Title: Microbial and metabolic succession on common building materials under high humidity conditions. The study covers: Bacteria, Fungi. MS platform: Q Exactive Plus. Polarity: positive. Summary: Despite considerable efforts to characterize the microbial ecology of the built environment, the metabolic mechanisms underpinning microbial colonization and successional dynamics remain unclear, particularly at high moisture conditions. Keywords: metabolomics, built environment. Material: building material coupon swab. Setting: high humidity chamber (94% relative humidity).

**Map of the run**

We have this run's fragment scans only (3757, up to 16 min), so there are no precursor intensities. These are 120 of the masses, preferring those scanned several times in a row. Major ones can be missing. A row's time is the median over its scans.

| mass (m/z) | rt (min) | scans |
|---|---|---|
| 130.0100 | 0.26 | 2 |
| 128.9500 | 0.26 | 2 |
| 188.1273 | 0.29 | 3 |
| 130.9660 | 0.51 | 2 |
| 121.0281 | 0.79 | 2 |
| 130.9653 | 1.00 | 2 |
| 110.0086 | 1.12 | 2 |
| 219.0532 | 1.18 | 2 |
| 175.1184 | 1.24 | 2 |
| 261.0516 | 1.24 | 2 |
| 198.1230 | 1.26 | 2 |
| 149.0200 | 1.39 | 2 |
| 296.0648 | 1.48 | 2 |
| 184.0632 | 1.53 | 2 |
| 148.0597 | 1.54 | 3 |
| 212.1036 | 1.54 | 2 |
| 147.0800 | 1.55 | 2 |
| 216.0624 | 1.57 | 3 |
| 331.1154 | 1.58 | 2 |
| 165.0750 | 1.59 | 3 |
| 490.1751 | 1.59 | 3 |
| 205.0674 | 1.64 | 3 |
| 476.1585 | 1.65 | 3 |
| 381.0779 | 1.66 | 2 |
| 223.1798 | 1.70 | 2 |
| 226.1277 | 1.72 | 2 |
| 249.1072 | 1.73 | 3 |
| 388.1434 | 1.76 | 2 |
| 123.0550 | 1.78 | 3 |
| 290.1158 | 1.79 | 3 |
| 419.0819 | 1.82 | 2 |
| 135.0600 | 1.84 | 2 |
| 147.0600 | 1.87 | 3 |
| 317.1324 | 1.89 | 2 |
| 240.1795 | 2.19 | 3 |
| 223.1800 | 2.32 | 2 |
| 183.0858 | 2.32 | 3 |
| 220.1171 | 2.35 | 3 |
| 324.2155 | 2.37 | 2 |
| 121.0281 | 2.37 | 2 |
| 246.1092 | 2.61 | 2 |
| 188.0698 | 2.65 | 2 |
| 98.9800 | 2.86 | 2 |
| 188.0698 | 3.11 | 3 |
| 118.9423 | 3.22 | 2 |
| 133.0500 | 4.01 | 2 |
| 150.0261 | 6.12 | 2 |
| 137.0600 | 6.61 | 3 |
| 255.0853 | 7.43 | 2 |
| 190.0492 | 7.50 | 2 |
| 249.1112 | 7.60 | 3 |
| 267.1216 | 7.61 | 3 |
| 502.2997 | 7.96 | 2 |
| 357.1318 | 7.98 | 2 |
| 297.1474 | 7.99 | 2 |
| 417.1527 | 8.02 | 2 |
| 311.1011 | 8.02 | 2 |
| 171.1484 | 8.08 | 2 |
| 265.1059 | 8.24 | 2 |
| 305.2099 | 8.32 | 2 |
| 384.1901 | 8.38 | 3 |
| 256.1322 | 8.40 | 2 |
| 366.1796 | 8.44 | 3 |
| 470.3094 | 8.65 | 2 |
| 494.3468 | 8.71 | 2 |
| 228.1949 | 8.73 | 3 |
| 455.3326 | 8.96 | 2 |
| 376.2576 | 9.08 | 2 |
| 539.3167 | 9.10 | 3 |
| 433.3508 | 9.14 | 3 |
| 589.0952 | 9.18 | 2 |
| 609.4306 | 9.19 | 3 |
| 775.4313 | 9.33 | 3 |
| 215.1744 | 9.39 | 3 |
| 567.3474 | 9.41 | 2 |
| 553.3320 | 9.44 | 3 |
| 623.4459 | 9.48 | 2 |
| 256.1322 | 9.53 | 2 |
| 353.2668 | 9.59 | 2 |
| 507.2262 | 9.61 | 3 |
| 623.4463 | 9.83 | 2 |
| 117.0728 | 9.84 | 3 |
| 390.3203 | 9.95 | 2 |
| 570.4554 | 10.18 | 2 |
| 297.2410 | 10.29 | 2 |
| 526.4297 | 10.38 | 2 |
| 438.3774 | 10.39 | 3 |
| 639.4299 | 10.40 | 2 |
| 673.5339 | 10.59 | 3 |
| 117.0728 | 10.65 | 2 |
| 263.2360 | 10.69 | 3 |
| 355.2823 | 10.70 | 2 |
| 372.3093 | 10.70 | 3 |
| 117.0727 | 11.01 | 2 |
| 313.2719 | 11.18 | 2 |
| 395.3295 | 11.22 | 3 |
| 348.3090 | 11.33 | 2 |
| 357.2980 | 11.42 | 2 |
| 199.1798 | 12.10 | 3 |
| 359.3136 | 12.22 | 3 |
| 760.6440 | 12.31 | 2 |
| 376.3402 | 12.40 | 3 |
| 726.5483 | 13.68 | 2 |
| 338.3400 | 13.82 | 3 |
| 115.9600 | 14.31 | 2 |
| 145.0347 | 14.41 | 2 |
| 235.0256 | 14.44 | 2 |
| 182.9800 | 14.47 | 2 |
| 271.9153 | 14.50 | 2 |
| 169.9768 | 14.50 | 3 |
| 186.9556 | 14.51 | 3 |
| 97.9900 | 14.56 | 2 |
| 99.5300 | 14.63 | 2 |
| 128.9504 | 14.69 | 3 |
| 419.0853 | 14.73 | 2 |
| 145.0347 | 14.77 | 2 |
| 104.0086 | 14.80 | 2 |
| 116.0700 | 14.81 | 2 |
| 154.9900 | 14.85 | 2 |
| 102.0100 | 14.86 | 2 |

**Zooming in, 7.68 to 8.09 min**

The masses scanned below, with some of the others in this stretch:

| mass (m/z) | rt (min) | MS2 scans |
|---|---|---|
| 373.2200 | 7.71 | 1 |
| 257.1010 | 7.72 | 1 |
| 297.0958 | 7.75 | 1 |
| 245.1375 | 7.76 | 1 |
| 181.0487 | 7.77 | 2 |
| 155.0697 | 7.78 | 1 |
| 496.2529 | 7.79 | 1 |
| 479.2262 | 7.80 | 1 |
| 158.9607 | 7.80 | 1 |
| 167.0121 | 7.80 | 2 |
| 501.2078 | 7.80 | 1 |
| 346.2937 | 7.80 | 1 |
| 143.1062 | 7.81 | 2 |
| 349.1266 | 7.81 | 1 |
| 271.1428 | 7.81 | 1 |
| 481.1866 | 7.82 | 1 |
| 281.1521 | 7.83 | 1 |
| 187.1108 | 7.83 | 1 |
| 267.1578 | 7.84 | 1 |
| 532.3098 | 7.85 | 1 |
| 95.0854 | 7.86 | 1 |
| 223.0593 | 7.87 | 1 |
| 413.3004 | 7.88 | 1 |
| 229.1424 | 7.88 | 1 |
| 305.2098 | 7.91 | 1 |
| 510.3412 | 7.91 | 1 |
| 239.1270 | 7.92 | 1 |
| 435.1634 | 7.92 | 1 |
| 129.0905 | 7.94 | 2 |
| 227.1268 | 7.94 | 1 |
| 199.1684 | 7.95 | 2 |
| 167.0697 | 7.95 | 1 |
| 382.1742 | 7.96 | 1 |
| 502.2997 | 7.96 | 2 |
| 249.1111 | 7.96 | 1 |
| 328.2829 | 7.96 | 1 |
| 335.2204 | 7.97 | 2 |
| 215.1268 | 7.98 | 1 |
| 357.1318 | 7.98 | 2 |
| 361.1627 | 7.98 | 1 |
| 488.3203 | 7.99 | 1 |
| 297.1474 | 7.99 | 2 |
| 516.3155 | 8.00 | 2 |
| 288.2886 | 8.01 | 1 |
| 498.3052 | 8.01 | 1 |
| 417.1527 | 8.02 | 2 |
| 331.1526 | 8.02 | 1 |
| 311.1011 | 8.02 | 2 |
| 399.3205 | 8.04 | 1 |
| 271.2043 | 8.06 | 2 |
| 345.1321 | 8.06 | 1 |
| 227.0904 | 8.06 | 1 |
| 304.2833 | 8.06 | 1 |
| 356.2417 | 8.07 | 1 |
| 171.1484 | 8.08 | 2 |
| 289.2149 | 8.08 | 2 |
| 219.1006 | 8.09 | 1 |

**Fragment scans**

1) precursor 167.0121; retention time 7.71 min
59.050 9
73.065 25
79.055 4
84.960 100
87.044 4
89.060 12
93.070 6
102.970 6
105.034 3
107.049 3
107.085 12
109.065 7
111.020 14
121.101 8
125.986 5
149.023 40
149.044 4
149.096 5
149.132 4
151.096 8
Low-mass fragments fit 59.050 C3H7O+. Formula: undetermined. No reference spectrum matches.

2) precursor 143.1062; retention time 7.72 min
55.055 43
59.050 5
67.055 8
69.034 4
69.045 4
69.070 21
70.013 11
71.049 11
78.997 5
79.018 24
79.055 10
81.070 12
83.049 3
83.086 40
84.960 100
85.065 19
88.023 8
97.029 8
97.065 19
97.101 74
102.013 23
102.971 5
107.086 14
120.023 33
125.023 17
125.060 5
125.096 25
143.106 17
Ion C8H15O2+, likely [M+H]+ of C8H14O2; structure open.
Fragment ions: 143.106 C8H15O2+ (precursor); 125.096 C8H13O+ (loss of H2O); 107.086 C8H11+ (loss of 2 H2O); 97.101 C7H13+ (loss of CH2O2); 97.065 C6H9O+ (loss of C2H6O); 85.065 C5H9O+ (loss of C3H6O); 83.086 C6H11+ (loss of C2H4O2); 81.070 C6H9+ (loss of C2H6O2); 79.055 C6H7+; 71.049 C4H7O+ (loss of C4H8O); 69.070 C5H9+ (loss of C3H6O2); 69.034 C4H5O+ (loss of C4H10O); 67.055 C5H7+ (loss of C3H8O2); 59.050 C3H7O+ (loss of C5H8O); 55.055 C4H7+ (loss of C4H8O2)

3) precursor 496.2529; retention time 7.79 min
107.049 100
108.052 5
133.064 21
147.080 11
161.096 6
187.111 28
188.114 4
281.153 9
Tentatively OCC1OC(OC(CCc2ccc(O)cc2)CC(O)CCc2ccc(O)cc2)C(O)C(O)C1O or a related isomer (C25H34O9, [M+NH4]+).
Fragment ions: 187.111 C13H15O+; 161.096 C11H13O+; 147.080 C10H11O+; 133.064 C9H9O+; 107.049 C7H7O+

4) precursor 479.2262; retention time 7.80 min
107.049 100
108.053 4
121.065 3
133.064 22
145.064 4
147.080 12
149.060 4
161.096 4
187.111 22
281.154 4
Comes out with scan 3, and the two masses fit one molecule, C25H34O9, as [M+NH4]+ there and [M+H]+ here. Tentatively OCC1OC(OC(CCc2ccc(O)cc2)CC(O)CCc2ccc(O)cc2)C(O)C(O)C1O or a related isomer (C25H34O9, [M+H]+).
Fragment ions: 187.111 C13H15O+; 161.096 C11H13O+; 147.080 C10H11O+; 133.064 C9H9O+; 107.049 C7H7O+

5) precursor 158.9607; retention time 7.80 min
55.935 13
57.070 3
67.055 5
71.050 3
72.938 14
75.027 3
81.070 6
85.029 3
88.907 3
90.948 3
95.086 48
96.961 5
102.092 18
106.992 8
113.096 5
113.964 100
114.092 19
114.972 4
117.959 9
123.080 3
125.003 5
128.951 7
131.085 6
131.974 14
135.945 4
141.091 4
Probably not a sample metabolite as such: iron adduct ion, FeC3H5NO3+.

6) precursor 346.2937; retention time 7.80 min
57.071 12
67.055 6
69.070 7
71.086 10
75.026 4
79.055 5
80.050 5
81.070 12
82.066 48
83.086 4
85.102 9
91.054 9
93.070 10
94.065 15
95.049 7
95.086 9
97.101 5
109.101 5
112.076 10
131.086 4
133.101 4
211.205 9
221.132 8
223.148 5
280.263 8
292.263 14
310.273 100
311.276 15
Ion C19H40NO4+, likely [M+H]+ of C19H39NO4; structure open.
Fragment ions: 310.273 C19H36NO2+ (loss of 2 H2O); 292.263 C19H34NO+ (loss of 3 H2O); 280.263 C18H34NO+; 211.205 C14H27O+; 112.076 C6H10NO+; 109.101 C8H13+; 97.101 C7H13+; 95.086 C7H11+; 95.049 C6H7O+; 94.065 C6H8N+; 93.070 C7H9+; 91.054 C7H7+; 85.102 C6H13+; 83.086 C6H11+; 82.066 C5H8N+; 81.070 C6H9+; 80.050 C5H6N+; 79.055 C6H7+; 71.086 C5H11+; 69.070 C5H9+; 67.055 C5H7+; 57.071 C4H9+

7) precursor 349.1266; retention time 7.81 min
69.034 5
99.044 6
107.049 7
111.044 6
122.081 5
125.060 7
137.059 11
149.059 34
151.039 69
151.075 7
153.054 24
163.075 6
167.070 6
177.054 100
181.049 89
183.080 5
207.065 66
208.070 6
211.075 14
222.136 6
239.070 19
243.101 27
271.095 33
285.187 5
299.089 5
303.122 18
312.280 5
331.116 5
The ion is C18H21O7+.
Fragment ions: 331.116 C18H19O6+ (loss of H2O); 303.122 C17H19O5+ (loss of CH2O2); 271.095 C16H15O4+ (loss of C2H6O3); 243.101 C15H15O3+; 239.070 C15H11O3+; 211.075 C14H11O2+; 207.065 C11H11O4+; 183.080 C13H11O+; 181.049 C9H9O4+; 177.054 C10H9O3+; 167.070 C9H11O3+; 163.075 C10H11O2+; 153.054 C8H9O3+; 151.075 C9H11O2+; 151.039 C8H7O3+; 149.059 C9H9O2+; 137.059 C8H9O2+; 125.060 C7H9O2+; 111.044 C6H7O2+; 107.049 C7H7O+; 99.044 C5H7O2+; 69.034 C4H5O+

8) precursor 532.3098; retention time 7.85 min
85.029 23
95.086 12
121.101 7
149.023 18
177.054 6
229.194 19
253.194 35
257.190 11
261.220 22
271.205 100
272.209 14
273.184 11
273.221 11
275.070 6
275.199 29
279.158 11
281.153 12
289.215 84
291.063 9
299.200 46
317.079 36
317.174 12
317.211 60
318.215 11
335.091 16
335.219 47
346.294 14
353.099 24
Tentatively CC1(CCOC2OC(CO)C(O)C(O)C2O)CCC23OC2(C1)C(O)CC1C(C)(C(=O)O)CCCC13C or a related isomer (C26H42O10, [M+NH4]+). Class: Prenol lipids.
Fragment ions: 346.294 C19H40NO4+; 289.215 C19H29O2+; 281.153 C19H21O2+; 279.158 C16H23O4+; 275.199 C18H27O2+; 275.070 C18H11O3+; 273.221 C19H29O+; 273.184 C18H25O2+; 271.205 C19H27O+; 261.220 C18H29O+; 257.190 C18H25O+; 253.194 C19H25+; 229.194 C17H25+; 177.054 C10H9O3+; 149.023 C8H5O3+; 121.101 C9H13+; 95.086 C7H11+; 85.029 C4H5O2+
Ranked candidates for C26H42O10 [M+NH4]+: CC1(CCOC2OC(CO)C(O)C(O)C2O)CCC23OC2(C1)C(O)CC1C(C)(C(=O)O)CCCC13C 0.19; CC1(CCOC2OC(CO)C(O)C(O)C2O)CCC2(O)C(CC(=O)C3C(C)(C(=O)O)CCCC32C)C1 0.07; CC12CCC3C(CC(O)C4C(C)(C(=O)O)CCCC34C)(C1)OC2COC1OC(CO)C(O)C(O)C1O 0.06; something else 0.68

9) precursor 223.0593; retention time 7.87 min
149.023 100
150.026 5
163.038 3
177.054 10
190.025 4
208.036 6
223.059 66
The ion is C11H11O5+.
Fragment ions: 223.059 C11H11O5+ (precursor); 177.054 C10H9O3+ (loss of CH2O2); 149.023 C8H5O3+ (loss of C3H6O2)

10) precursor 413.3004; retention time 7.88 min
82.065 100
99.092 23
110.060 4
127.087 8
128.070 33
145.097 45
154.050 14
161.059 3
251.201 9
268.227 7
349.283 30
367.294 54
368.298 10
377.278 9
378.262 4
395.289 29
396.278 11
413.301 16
Best ion formula, uncertain: C22H41N2O5+.
Fragment ions: 413.301 C22H41N2O5+ (precursor); 395.289 C22H39N2O4+ (loss of H2O); 377.278 C22H37N2O3+ (loss of 2 H2O); 367.294 C21H39N2O3+ (loss of CH2O2); 349.283 C21H37N2O2+ (loss of CH2O2 + H2O); 268.227 C16H30NO2+; 251.201 C16H27O2+; 154.050 C7H8NO3+; 145.097 C6H13N2O2+; 128.070 C6H10NO2+; 127.087 C6H11N2O+; 99.092 C5H11N2+; 82.065 C5H8N+

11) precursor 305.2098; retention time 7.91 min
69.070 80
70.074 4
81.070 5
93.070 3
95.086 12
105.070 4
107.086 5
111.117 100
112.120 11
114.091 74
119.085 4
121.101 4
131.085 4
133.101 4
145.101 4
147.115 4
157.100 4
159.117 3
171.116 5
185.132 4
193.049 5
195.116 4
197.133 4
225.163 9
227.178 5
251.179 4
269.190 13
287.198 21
The ion is C19H29O3+.
Fragment ions: 269.190 C19H25O+ (loss of 2 H2O); 227.178 C17H23+ (loss of C2H6O3); 225.163 C17H21+; 185.132 C14H17+; 171.116 C13H15+; 145.101 C11H13+; 133.101 C10H13+; 119.085 C9H11+; 111.117 C8H15+; 107.086 C8H11+; 95.086 C7H11+; 81.070 C6H9+; 69.070 C5H9+

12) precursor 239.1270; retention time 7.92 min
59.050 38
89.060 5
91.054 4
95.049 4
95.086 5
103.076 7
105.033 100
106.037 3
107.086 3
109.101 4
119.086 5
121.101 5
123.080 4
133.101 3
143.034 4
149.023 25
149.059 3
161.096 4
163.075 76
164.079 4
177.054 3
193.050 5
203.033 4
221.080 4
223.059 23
Ion C13H19O4+, likely [M+H]+ of C13H18O4; structure open.
Fragment ions: 163.075 C10H11O2+ (loss of C3H8O2); 161.096 C11H13O+ (loss of C2H6O3); 123.080 C8H11O+; 121.101 C9H13+; 119.086 C9H11+; 109.101 C8H13+; 105.033 C7H5O+; 103.076 C5H11O2+; 95.086 C7H11+; 95.049 C6H7O+; 91.054 C7H7+; 89.060 C4H9O2+; 59.050 C3H7O+
Ranked candidates for C13H18O4 [M+H]+: 2-[2-(2-methoxyethoxy)ethoxy]-1-phenylethanone, COCCOCCOCC(=O)c1ccccc1 0.14; 1-(2-hydroxypropoxy)propan-2-yl benzoate, CC(O)COCC(C)OC(=O)c1ccccc1 0.09; something else 0.77

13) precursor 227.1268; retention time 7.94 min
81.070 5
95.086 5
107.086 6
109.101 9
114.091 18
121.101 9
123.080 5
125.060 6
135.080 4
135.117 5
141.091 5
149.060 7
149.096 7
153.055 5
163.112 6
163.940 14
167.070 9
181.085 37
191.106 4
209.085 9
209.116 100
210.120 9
Ion C12H19O4+, likely [M+H]+ of C12H18O4; structure open.
Fragment ions: 209.116 C12H17O3+ (loss of H2O); 191.106 C12H15O2+ (loss of 2 H2O); 181.085 C10H13O3+ (loss of C2H6O); 167.070 C9H11O3+ (loss of C3H8O); 163.112 C11H15O+ (loss of CH2O2 + H2O); 153.055 C8H9O3+ (loss of C4H10O); 149.096 C10H13O+ (loss of C2H6O3); 149.060 C9H9O2+; 141.091 C8H13O2+ (loss of C4H6O2); 135.117 C10H15+ (loss of C2H4O4); 125.060 C7H9O2+; 123.080 C8H11O+; 121.101 C9H13+; 109.101 C8H13+; 107.086 C8H11+; 95.086 C7H11+; 81.070 C6H9+

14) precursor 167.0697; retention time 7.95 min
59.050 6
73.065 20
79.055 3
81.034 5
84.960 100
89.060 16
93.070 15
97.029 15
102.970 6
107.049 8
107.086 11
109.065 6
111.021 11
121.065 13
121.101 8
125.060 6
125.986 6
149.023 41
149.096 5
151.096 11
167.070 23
Ion C9H11O3+, likely [M+H]+ of C9H10O3; structure open. Much of the strong signal is not assigned to this ion.

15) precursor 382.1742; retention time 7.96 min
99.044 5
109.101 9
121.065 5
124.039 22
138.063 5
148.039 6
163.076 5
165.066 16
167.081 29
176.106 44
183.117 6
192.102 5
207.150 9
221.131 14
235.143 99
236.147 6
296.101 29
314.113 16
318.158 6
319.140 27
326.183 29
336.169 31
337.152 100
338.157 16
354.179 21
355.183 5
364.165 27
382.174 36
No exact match. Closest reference: Brevianamide A, CC1(C)C2CC34CCCN3C(=O)C2(CC12Nc1ccccc1C2=O)NC4=O ([M+H]+ 366.1812), shifted by +15.9949 (+O). Ion C21H24N3O4+, neutral C21H23N3O4. The formula is firmer than the structure.
Fragment ions: 382.174 C21H24N3O4+ (precursor); 364.165 C21H22N3O3+ (loss of H2O); 354.179 C20H24N3O3+ (loss of CO); 337.152 C20H21N2O3+ (loss of CH3NO); 336.169 C20H22N3O2+ (loss of CH2O2); 314.113 C16H16N3O4+ (loss of C5H8); 296.101 C16H14N3O3+ (loss of C5H10O); 235.143 C13H19N2O2+; 207.150 C12H19N2O+; 192.102 C11H14NO2+; 176.106 C11H14NO+; 167.081 C8H11N2O2+; 165.066 C8H9N2O2+; 148.039 C8H6NO2+

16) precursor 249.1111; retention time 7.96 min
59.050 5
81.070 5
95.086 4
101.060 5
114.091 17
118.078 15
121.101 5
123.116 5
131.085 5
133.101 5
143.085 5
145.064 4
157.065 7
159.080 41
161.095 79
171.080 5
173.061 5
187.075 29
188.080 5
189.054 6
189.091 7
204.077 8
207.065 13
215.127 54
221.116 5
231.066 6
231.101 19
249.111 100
The ion is C14H17O4+.
Fragment ions: 249.111 C14H17O4+ (precursor); 231.101 C14H15O3+ (loss of H2O); 221.116 C13H17O3+ (loss of CO); 207.065 C11H11O4+ (loss of C3H6); 204.077 C12H12O3+•; 189.091 C12H13O2+ (loss of C2H4O2); 189.054 C11H9O3+ (loss of C3H8O); 187.075 C12H11O2+ (loss of C2H6O2); 171.080 C12H11O+ (loss of C2H6O3); 161.095 C11H13O+ (loss of C3H4O3); 159.080 C11H11O+ (loss of C3H6O3); 157.065 C11H9O+ (loss of C3H8O3); 145.064 C10H9O+; 143.085 C11H11+; 133.101 C10H13+; 131.085 C10H11+; 121.101 C9H13+; 118.078 C9H10+•; 101.060 C5H9O2+; 95.086 C7H11+; 81.070 C6H9+; 59.050 C3H7O+

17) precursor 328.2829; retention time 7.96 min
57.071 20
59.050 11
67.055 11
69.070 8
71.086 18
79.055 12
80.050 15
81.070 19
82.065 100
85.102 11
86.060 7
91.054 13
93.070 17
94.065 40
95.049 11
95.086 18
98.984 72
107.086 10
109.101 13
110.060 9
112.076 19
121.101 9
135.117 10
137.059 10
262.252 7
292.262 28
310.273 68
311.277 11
The ion is C19H38NO3+.
Fragment ions: 310.273 C19H36NO2+ (loss of H2O); 292.262 C19H34NO+ (loss of 2 H2O); 262.252 C18H32N+; 137.059 C8H9O2+; 135.117 C10H15+; 121.101 C9H13+; 112.076 C6H10NO+; 110.060 C6H8NO+; 109.101 C8H13+; 107.086 C8H11+; 95.086 C7H11+; 95.049 C6H7O+; 94.065 C6H8N+; 93.070 C7H9+; 91.054 C7H7+; 86.060 C4H8NO+; 85.102 C6H13+; 82.065 C5H8N+; 81.070 C6H9+; 80.050 C5H6N+; 79.055 C6H7+; 71.086 C5H11+; 69.070 C5H9+; 67.055 C5H7+; 59.050 C3H7O+; 57.071 C4H9+

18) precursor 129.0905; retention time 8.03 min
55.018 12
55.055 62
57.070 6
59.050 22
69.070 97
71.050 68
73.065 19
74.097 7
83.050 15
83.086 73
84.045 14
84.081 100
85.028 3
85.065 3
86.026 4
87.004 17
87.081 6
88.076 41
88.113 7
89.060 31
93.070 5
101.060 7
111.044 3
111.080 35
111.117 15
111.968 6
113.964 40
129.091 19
Precursor loses H2O to 111.080, CH2O2 to 83.086, C2H6O to 83.050, C2H4O2 to 69.070. Low-mass fragments fit 111.080 C7H11O+, 101.060 C5H9O2+, 89.060 C4H9O2+, 88.076 C4H10NO+, 87.081 C5H11O+, 84.081 C5H10N+, 84.045 C4H6NO+, 83.086 C6H11+, 83.050 C5H7O+, 73.065 C4H9O+, 71.050 C4H7O+, 69.070 C5H9+, 59.050 C3H7O+, 57.070 C4H9+, 55.055 C4H7+, 55.018 C3H3O+. Formula: undetermined. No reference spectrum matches.

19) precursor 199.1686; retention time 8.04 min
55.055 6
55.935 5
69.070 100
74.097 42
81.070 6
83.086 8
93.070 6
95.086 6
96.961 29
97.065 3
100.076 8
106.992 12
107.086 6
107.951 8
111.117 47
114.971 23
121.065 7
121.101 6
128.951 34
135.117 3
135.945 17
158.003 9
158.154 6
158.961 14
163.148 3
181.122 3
The ion is C12H23O2+. This scan alone may not settle the call.

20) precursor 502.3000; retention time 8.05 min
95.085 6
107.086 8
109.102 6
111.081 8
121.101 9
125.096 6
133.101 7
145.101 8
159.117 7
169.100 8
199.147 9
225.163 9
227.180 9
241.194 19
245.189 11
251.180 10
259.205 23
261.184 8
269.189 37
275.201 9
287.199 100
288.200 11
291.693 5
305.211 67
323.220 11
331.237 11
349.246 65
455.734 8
Best ion formula, uncertain: C25H44NO9+.
Fragment ions: 323.220 C19H31O4+; 305.211 C19H29O3+; 275.201 C18H27O2+; 269.189 C19H25O+; 261.184 C17H25O2+; 259.205 C18H27O+; 251.180 C19H23+; 245.189 C17H25O+; 241.194 C18H25+; 227.180 C17H23+; 225.163 C17H21+; 199.147 C15H19+; 169.100 C13H13+; 159.117 C12H15+; 145.101 C11H13+; 133.101 C10H13+; 125.096 C8H13O+; 121.101 C9H13+; 111.081 C7H11O+; 109.102 C8H13+; 107.086 C8H11+; 95.085 C7H11+

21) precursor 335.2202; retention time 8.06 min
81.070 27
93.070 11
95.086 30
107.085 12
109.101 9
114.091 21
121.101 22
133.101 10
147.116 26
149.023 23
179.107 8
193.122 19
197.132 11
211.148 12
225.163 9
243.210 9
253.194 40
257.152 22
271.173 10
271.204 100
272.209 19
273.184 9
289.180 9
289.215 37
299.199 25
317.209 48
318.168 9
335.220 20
The ion is C20H31O4+.
Fragment ions: 335.220 C20H31O4+ (precursor); 317.209 C20H29O3+ (loss of H2O); 299.199 C20H27O2+ (loss of 2 H2O); 289.215 C19H29O2+ (loss of CH2O2); 289.180 C18H25O3+ (loss of C2H6O); 273.184 C18H25O2+ (loss of C2H6O2); 271.204 C19H27O+ (loss of CH2O2 + H2O); 257.152 C17H21O2+; 253.194 C19H25+; 243.210 C18H27+ (loss of C2H4O4); 225.163 C17H21+; 193.122 C12H17O2+; 179.107 C11H15O2+; 149.023 C8H5O3+; 147.116 C11H15+; 133.101 C10H13+; 121.101 C9H13+; 109.101 C8H13+; 107.085 C8H11+; 95.086 C7H11+; 93.070 C7H9+; 81.070 C6H9+

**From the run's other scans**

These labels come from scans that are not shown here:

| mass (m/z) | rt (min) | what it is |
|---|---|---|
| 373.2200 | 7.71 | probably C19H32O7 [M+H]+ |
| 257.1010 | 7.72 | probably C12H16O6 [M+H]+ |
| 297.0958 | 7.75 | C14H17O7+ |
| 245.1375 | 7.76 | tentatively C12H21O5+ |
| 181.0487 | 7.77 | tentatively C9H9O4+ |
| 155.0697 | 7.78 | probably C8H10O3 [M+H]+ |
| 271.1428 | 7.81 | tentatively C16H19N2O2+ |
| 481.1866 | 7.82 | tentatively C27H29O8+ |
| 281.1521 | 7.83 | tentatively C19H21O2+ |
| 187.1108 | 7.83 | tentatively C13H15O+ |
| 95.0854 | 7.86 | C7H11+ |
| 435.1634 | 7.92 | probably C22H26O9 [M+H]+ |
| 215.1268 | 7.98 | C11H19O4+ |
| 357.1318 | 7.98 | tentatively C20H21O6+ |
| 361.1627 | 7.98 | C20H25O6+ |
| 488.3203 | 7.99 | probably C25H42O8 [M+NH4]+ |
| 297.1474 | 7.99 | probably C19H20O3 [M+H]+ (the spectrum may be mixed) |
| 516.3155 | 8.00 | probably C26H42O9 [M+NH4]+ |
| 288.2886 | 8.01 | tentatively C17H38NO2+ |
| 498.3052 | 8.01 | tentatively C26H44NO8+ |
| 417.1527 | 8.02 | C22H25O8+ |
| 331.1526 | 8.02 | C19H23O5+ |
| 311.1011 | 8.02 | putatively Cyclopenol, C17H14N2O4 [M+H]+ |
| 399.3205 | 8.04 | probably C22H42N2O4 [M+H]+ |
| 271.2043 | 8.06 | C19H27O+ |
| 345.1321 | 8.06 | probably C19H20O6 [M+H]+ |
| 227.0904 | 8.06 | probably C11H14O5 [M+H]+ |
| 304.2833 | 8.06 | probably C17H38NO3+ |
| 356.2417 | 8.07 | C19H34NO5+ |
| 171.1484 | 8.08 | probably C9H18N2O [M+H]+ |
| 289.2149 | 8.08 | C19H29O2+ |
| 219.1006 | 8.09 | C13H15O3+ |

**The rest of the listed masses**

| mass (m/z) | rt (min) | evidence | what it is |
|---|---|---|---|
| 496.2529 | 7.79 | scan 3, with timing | probably [M+NH4]+ of the molecule that gives 479.2262 (C25H34O9) |
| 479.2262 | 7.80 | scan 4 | tentatively OCC1OC(OC(CCc2ccc(O)cc2)CC(O)CCc2ccc(O)cc2)C(O)C(O)C1O or an isomer, C25H34O9 [M+H]+ |
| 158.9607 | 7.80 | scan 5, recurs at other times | probably an iron adduct ion (perhaps background, or a peak's tail) |
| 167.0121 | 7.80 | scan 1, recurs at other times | unlabelled (perhaps background, or a peak's tail) |
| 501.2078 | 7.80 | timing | probably [M+Na]+ of the molecule that gives 479.2262 (C25H34O9) |
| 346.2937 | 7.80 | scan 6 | probably C19H39NO4 [M+H]+ |
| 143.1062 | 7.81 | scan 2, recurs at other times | probably C8H14O2 [M+H]+ (perhaps background, or a peak's tail) |
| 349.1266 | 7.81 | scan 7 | C18H21O7+ |
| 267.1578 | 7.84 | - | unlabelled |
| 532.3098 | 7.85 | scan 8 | tentatively CC1(CCOC2OC(CO)C(O)C(O)C2O)CCC23OC2(C1)C(O)CC1C(C)(C(=O)O)CCCC13C or an isomer, C26H42O10 [M+NH4]+ |
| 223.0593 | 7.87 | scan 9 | C11H11O5+ |
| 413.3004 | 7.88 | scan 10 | tentatively C22H41N2O5+ |
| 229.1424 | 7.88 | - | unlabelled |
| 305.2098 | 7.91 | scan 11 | C19H29O3+ |
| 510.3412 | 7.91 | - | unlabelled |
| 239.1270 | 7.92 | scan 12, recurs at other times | probably C13H18O4 [M+H]+ (perhaps background, or a peak's tail) |
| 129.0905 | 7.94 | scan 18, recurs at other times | unlabelled (perhaps background, or a peak's tail) |
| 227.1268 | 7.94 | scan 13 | probably C12H18O4 [M+H]+ |
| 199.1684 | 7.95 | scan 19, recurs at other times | probably C12H23O2+ (perhaps background, or a peak's tail) |
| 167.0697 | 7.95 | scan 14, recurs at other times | probably C9H10O3 [M+H]+ (the spectrum may be mixed) (perhaps background, or a peak's tail) |
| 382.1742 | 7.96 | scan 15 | probably C21H23N3O4 [M+H]+ |
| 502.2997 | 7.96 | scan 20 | tentatively C25H44NO9+ |
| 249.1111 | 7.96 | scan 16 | C14H17O4+ |
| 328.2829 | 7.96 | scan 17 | C19H38NO3+ |
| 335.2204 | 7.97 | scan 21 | C20H31O4+ |

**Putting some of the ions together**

- At 7.80 min, 3 masses probably come from one molecule, tentatively OCC1OC(OC(CCc2ccc(O)cc2)CC(O)CCc2ccc(O)cc2)C(O)C(O)C1O or an isomer (C25H34O9): 479.2262 [M+H]+, 501.2078 [M+Na]+ and 496.2529 [M+NH4]+.